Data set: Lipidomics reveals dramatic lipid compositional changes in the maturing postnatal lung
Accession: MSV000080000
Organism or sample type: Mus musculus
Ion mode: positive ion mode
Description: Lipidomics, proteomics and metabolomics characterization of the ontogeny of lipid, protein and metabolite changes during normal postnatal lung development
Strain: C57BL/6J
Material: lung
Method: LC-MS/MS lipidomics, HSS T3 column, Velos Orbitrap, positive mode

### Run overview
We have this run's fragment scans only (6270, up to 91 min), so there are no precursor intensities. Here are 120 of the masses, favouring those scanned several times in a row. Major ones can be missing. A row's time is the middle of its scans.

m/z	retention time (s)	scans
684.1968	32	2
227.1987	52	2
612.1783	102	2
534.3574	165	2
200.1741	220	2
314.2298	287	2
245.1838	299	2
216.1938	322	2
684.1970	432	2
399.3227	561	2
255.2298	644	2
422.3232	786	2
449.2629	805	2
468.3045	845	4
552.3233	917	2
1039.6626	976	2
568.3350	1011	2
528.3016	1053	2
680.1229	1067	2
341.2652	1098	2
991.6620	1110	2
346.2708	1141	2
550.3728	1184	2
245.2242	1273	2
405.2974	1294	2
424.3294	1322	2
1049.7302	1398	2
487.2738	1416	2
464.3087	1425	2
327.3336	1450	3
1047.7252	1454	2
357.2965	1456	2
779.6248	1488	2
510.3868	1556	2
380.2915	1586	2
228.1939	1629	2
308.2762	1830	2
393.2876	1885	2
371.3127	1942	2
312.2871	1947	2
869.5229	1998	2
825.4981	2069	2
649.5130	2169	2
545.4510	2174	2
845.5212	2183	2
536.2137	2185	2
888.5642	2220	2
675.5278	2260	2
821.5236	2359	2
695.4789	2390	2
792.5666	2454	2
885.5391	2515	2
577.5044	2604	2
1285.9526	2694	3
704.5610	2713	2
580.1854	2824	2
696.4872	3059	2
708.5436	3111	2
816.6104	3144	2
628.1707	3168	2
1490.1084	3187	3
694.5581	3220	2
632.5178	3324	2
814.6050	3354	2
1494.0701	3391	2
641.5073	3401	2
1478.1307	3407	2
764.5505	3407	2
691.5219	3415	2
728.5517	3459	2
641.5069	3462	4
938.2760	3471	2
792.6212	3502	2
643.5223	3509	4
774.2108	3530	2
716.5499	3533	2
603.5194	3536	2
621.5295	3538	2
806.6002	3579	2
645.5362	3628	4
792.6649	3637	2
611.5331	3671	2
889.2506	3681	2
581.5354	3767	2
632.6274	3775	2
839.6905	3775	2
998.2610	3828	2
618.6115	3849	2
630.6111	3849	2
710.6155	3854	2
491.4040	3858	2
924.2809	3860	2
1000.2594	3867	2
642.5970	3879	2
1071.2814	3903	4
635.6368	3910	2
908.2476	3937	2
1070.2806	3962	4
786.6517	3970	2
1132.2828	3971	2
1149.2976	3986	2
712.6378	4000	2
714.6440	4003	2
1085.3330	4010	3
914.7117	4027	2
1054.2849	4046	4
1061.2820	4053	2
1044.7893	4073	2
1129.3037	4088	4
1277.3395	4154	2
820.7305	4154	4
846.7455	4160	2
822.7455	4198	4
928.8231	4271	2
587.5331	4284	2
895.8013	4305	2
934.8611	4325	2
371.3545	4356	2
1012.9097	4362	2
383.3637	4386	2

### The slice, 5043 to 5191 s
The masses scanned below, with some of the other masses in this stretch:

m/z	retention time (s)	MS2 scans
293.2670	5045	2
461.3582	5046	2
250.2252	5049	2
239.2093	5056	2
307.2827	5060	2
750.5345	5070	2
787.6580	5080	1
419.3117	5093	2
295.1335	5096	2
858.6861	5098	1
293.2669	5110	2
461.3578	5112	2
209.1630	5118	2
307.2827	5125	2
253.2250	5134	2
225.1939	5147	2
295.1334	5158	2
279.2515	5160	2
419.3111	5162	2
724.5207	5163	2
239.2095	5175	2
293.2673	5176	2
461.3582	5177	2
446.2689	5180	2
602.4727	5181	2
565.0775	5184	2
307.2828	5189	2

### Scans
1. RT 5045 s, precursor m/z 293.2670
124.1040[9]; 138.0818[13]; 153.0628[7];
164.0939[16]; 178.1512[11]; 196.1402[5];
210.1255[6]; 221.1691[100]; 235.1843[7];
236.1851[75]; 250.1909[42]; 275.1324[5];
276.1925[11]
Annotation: Composition C17H33N4+; not identified further. A better scan would help confirm this. Some main peaks are unassigned, so the spectrum may be mixed.

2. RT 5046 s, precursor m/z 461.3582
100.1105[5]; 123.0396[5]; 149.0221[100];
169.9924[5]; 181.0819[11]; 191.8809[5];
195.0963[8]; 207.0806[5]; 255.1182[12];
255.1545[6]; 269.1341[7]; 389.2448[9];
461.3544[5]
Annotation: C29H49O4+; most likely C29H48O4 as [M+H]+. No structure assigned. (p = 0.79). Likely class: Benzene and substituted derivatives.
Annotated peaks:
- 149.0221 = C8H5O3+
- 461.3544 = C29H49O4+ precursor
Ranked candidates for C29H48O4 [M+H]+:
- 1-O-decyl 2-O-undecyl benzene-1,2-dicarboxylate, CCCCCCCCCCCOC(=O)c1ccccc1C(=O)OCCCCCCCCCC (20%)
- 2-henicosoxycarbonylbenzoic acid, CCCCCCCCCCCCCCCCCCCCCOC(=O)c1ccccc1C(=O)O (7%)
- other (73%)

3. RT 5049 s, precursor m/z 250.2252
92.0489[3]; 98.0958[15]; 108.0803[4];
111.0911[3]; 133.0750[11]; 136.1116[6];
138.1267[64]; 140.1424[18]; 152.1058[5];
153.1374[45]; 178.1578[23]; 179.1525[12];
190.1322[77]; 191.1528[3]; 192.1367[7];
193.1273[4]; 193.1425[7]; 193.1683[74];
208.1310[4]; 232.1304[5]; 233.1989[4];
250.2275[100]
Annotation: Fragments with one fitting formula: 153.1374 C9H17N2+, 140.1424 C9H18N+, 138.1267 C9H16N+, 98.0958 C6H12N+. No confident formula. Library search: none.

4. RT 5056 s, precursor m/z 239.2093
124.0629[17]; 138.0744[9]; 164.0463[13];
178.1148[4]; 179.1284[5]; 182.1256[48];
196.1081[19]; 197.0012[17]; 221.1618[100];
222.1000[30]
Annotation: Composition C14H27N2O+; not identified further. A better scan would help confirm this. Some main peaks are unassigned, so the spectrum may be mixed.

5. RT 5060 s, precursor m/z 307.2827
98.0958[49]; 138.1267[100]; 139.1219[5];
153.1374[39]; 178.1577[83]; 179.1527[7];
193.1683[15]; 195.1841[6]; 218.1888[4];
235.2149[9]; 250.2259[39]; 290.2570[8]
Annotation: C18H35N4+; most likely C18H34N4 as [M+H]+. No structure assigned. (p = 0.99).
Annotated peaks:
- 98.0958 = C6H12N+
- 138.1267 = C9H16N+
- 139.1219 = C8H15N2+
- 153.1374 = C9H17N2+
- 178.1577 = C12H20N+
- 179.1527 = C11H19N2+
- 193.1683 = C12H21N2+
- 195.1841 = C12H23N2+
- 218.1888 = C15H24N+ loss of C3H11N3
- 235.2149 = C15H27N2+ loss of C3H8N2
- 250.2259 = C15H28N3+ loss of C3H7N
- 290.2570 = C18H32N3+ loss of NH3
Ranked candidates for C18H34N4 [M+H]+:
- CC1(C)CC(=NN=C2CC(C)(C)NC(C)(C)C2)CC(C)(C)N1 (22%)
- CCC1CC(=NN=C2CC(C)(C)NC(C)(C)C2)CC(C)(C)N1 (9%)
- other (69%)

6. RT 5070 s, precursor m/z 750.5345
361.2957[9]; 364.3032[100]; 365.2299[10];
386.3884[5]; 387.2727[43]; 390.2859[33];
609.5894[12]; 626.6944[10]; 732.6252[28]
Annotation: Best ion formula, uncertain: C43H77NO7P+. A better scan would help confirm this.

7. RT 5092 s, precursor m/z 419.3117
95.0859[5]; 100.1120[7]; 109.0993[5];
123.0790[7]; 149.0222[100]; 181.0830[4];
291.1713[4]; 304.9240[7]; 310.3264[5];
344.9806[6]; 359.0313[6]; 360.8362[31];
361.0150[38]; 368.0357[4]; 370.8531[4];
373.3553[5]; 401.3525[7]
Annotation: Tentatively Diisononyl phthalate, CC(C)CCCCCCOC(=O)c1ccccc1C(=O)OCCCCCCC(C)C or a related isomer (C26H42O4, [M+H]+). (p = 0.53).
Annotated peaks:
- 123.0790 = C8H11O+
- 149.0222 = C8H5O3+
Ranked candidates for C26H42O4 [M+H]+:
- Diisononyl phthalate, CC(C)CCCCCCOC(=O)c1ccccc1C(=O)OCCCCCCC(C)C (24%)
- other (76%)

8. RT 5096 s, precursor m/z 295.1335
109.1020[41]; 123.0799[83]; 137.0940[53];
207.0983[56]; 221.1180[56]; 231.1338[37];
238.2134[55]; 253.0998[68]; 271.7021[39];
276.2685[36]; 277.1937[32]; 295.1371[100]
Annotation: Likely siloxane background ion. A better scan would help confirm this. (p = 0.93)

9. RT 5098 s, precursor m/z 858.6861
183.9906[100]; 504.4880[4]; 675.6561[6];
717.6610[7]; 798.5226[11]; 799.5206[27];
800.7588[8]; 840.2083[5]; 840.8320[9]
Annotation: Best ion formula, uncertain: C49H97NO8P+. (p = 0.58).
Annotated peaks:
- 183.9906 = C7H5O4P+•

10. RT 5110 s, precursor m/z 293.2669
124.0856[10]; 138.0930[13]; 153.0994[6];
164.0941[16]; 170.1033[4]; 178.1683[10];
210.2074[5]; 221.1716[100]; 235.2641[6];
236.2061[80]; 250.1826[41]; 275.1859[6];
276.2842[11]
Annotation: Composition C17H33N4+; not identified further. A better scan would help confirm this. Some main peaks are unassigned, so the spectrum may be mixed.

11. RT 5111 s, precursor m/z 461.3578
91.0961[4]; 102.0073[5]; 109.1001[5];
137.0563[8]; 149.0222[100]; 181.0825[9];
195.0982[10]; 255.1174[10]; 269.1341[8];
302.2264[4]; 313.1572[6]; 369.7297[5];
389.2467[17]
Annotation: C29H49O4+; most likely C29H48O4 as [M+H]+. No structure assigned. (p = 0.78). Likely class: Benzene and substituted derivatives.
Annotated peaks:
- 109.1001 = C8H13+
- 149.0222 = C8H5O3+
Ranked candidates for C29H48O4 [M+H]+:
- 1-O-decyl 2-O-undecyl benzene-1,2-dicarboxylate, CCCCCCCCCCCOC(=O)c1ccccc1C(=O)OCCCCCCCCCC (20%)
- 2-henicosoxycarbonylbenzoic acid, CCCCCCCCCCCCCCCCCCCCCOC(=O)c1ccccc1C(=O)O (7%)
- other (73%)

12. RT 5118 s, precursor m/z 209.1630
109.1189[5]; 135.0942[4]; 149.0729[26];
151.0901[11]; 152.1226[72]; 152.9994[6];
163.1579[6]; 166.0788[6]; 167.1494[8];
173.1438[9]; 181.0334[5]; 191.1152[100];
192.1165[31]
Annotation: Composition C12H21N2O+; not identified further. A better scan would help confirm this. Some main peaks are unassigned, so the spectrum may be mixed.

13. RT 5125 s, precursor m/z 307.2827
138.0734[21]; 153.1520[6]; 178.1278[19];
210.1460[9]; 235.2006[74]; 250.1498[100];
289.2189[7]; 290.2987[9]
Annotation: Composition C18H35N4+; not identified further. A better scan would help confirm this. Some main peaks are unassigned, so the spectrum may be mixed.

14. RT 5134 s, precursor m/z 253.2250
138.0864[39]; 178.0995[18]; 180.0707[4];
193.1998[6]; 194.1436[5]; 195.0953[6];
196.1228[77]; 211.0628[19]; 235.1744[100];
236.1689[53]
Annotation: Composition C15H29N2O+; not identified further. A better scan would help confirm this. Some main peaks are unassigned, so the spectrum may be mixed.

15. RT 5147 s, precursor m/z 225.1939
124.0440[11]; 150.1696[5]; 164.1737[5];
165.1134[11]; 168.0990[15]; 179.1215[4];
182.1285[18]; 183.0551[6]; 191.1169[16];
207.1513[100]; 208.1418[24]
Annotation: Composition C13H25N2O+; not identified further. A better scan would help confirm this. Some main peaks are unassigned, so the spectrum may be mixed.

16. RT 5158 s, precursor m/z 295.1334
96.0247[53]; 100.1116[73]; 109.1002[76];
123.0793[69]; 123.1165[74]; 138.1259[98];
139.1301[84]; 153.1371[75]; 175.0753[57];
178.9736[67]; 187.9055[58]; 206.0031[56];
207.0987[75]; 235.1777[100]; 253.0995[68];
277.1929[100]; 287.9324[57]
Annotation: Likely siloxane background ion. A better scan would help confirm this. (p = 0.93)

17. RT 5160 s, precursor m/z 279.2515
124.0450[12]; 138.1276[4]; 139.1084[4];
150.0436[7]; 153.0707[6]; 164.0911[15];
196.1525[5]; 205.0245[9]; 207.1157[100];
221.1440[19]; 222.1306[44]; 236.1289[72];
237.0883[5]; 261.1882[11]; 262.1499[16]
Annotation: Best ion formula, uncertain: C16H31N4+. A better scan would help confirm this. Some main peaks are unassigned, so the spectrum may be mixed.

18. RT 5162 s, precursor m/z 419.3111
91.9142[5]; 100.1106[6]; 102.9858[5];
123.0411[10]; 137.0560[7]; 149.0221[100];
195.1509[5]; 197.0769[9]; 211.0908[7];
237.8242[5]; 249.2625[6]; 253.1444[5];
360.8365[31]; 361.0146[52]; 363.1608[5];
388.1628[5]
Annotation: Tentatively Diisononyl phthalate, CC(C)CCCCCCOC(=O)c1ccccc1C(=O)OCCCCCCC(C)C or a related isomer (C26H42O4, [M+H]+). (p = 0.54).
Annotated peaks:
- 149.0221 = C8H5O3+
Ranked candidates for C26H42O4 [M+H]+:
- Diisononyl phthalate, CC(C)CCCCCCOC(=O)c1ccccc1C(=O)OCCCCCCC(C)C (24%)
- other (76%)

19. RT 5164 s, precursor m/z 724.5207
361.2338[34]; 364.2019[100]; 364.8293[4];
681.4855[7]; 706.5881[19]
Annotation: Likely the lipid PE 36:3 (C41H76NO8P, [M+H-H2O]+). (p = 0.76).
Annotated peaks:
- 361.2338 = C22H33O4+
- 364.2019 = C20H31NO3P+

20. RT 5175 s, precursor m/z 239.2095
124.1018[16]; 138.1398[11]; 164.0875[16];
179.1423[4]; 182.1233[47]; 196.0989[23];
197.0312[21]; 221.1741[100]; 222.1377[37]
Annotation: Composition C14H27N2O+; not identified further. A better scan would help confirm this. Some main peaks are unassigned, so the spectrum may be mixed.

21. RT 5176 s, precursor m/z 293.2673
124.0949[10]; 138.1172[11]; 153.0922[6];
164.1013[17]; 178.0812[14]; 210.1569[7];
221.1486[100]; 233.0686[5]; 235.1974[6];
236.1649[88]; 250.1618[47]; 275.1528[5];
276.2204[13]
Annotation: Composition C17H33N4+; not identified further. A better scan would help confirm this. Some main peaks are unassigned, so the spectrum may be mixed.

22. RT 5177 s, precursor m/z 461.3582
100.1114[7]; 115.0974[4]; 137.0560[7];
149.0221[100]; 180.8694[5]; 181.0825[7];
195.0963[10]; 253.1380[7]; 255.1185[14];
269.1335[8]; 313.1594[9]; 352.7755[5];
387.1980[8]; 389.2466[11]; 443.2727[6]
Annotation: C29H49O4+; most likely C29H48O4 as [M+H]+. No structure assigned. (p = 0.78). Likely class: Benzene and substituted derivatives.
Annotated peaks:
- 149.0221 = C8H5O3+
Ranked candidates for C29H48O4 [M+H]+:
- 1-O-decyl 2-O-undecyl benzene-1,2-dicarboxylate, CCCCCCCCCCCOC(=O)c1ccccc1C(=O)OCCCCCCCCCC (20%)
- 2-henicosoxycarbonylbenzoic acid, CCCCCCCCCCCCCCCCCCCCCOC(=O)c1ccccc1C(=O)O (7%)
- other (73%)

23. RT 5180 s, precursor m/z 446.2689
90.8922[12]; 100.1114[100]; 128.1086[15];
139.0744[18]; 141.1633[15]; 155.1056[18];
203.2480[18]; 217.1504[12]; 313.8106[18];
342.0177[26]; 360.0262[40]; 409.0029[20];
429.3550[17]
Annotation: Fragments with one fitting formula: 155.1056 C9H15O2+, 141.1633 C10H21+, 139.0744 C8H11O2+, 100.1114 C6H14N+. No confident formula. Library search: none.

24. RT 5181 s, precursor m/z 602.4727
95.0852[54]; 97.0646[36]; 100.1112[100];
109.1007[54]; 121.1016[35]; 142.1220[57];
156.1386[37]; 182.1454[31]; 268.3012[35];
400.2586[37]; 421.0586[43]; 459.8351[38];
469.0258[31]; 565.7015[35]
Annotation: Best ion formula, uncertain: C37H64NO5+. (p = 0.78).
Annotated peaks:
- 95.0852 = C7H11+
- 97.0646 = C6H9O+
- 100.1112 = C6H14N+
- 109.1007 = C8H13+
- 142.1220 = C8H16NO+
- 400.2586 = C25H36O4+•
Ranked candidates for C37H63NO5 [M+H]+:
- COC1CC23COCC(C)(C1OCC(C)(N)C(C)C)C2CCC1C3=CCC2(C)C(C(=O)O)C(C)(C(C)C(C)C)CCC12C (10%)
- other (90%)

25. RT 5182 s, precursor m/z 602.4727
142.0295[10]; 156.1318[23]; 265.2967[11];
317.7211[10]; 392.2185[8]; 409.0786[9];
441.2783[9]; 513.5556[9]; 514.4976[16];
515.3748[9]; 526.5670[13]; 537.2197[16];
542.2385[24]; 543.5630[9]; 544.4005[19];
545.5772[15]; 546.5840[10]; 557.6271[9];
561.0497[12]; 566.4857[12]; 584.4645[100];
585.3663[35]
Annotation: Best ion formula, uncertain: C37H64NO5+.

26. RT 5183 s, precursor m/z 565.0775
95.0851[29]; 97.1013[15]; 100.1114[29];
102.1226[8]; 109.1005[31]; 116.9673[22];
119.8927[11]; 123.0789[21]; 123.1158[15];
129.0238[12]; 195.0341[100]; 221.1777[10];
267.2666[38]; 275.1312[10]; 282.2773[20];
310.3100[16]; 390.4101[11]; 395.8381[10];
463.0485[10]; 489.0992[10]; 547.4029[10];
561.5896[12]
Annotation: Fragments with one fitting formula: 123.1158 C9H15+, 109.1005 C8H13+, 100.1114 C6H14N+, 95.0851 C7H11+. No confident formula. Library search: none.

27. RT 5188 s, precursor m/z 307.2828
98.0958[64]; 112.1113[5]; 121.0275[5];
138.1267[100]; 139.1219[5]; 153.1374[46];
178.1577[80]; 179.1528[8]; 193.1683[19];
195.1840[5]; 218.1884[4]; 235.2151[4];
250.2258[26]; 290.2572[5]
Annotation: C18H35N4+; most likely C18H34N4 as [M+H]+. No structure assigned. (p = 0.99).
Annotated peaks:
- 98.0958 = C6H12N+
- 112.1113 = C7H14N+
- 138.1267 = C9H16N+
- 139.1219 = C8H15N2+
- 153.1374 = C9H17N2+
- 178.1577 = C12H20N+
- 179.1528 = C11H19N2+
- 193.1683 = C12H21N2+
- 195.1840 = C12H23N2+
- 218.1884 = C15H24N+ loss of C3H11N3
- 235.2151 = C15H27N2+ loss of C3H8N2
- 250.2258 = C15H28N3+ loss of C3H7N
- 290.2572 = C18H32N3+ loss of NH3
Ranked candidates for C18H34N4 [M+H]+:
- CC1(C)CC(=NN=C2CC(C)(C)NC(C)(C)C2)CC(C)(C)N1 (22%)
- CCC1CC(=NN=C2CC(C)(C)NC(C)(C)C2)CC(C)(C)N1 (9%)
- other (69%)

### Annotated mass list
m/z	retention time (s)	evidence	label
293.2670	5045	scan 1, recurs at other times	probably C17H33N4+ (the spectrum may be mixed) (perhaps background, or a peak's tail)
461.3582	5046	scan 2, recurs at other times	probably C29H48O4 [M+H]+ (perhaps background, or a peak's tail)
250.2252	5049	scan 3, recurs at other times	unknown (perhaps background, or a peak's tail)
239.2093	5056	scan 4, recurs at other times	probably C14H27N2O+ (the spectrum may be mixed) (perhaps background, or a peak's tail)
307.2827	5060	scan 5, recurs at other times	probably C18H34N4 [M+H]+ (perhaps background, or a peak's tail)
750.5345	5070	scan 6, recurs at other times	tentatively C43H77NO7P+ (perhaps background, or a peak's tail)
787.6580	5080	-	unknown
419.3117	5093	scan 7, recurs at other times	tentatively Diisononyl phthalate or an isomer, C26H42O4 [M+H]+, usually a lab contaminant (perhaps background, or a peak's tail)
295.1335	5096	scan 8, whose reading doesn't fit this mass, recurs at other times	unknown (perhaps background, or a peak's tail)
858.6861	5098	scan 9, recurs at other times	tentatively C49H97NO8P+ (perhaps background, or a peak's tail)
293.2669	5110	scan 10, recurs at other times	probably C17H33N4+ (the spectrum may be mixed) (perhaps background, or a peak's tail)
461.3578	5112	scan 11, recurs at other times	probably C29H48O4 [M+H]+ (perhaps background, or a peak's tail)
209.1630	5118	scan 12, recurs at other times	probably C12H21N2O+ (the spectrum may be mixed) (perhaps background, or a peak's tail)
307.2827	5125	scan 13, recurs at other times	probably C18H35N4+ (the spectrum may be mixed) (perhaps background, or a peak's tail)
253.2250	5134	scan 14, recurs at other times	probably C15H29N2O+ (the spectrum may be mixed) (perhaps background, or a peak's tail)
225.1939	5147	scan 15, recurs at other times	probably C13H25N2O+ (the spectrum may be mixed) (perhaps background, or a peak's tail)
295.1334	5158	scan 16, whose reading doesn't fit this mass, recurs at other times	unknown (perhaps background, or a peak's tail)
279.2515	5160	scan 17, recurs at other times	tentatively C16H31N4+ (the spectrum may be mixed) (perhaps background, or a peak's tail)
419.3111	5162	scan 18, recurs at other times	tentatively Diisononyl phthalate or an isomer, C26H42O4 [M+H]+, usually a lab contaminant (perhaps background, or a peak's tail)
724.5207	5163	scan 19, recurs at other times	likely PE 36:3, C41H76NO8P [M+H-H2O]+ (perhaps background, or a peak's tail)
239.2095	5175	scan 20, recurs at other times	probably C14H27N2O+ (the spectrum may be mixed) (perhaps background, or a peak's tail)
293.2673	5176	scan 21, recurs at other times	probably C17H33N4+ (the spectrum may be mixed) (perhaps background, or a peak's tail)
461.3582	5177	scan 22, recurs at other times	probably C29H48O4 [M+H]+ (perhaps background, or a peak's tail)
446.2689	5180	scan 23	unknown
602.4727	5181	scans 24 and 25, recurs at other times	tentatively C37H64NO5+ (perhaps background, or a peak's tail)
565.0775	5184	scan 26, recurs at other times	unknown (perhaps background, or a peak's tail)
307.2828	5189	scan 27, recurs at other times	probably C18H34N4 [M+H]+ (perhaps background, or a peak's tail)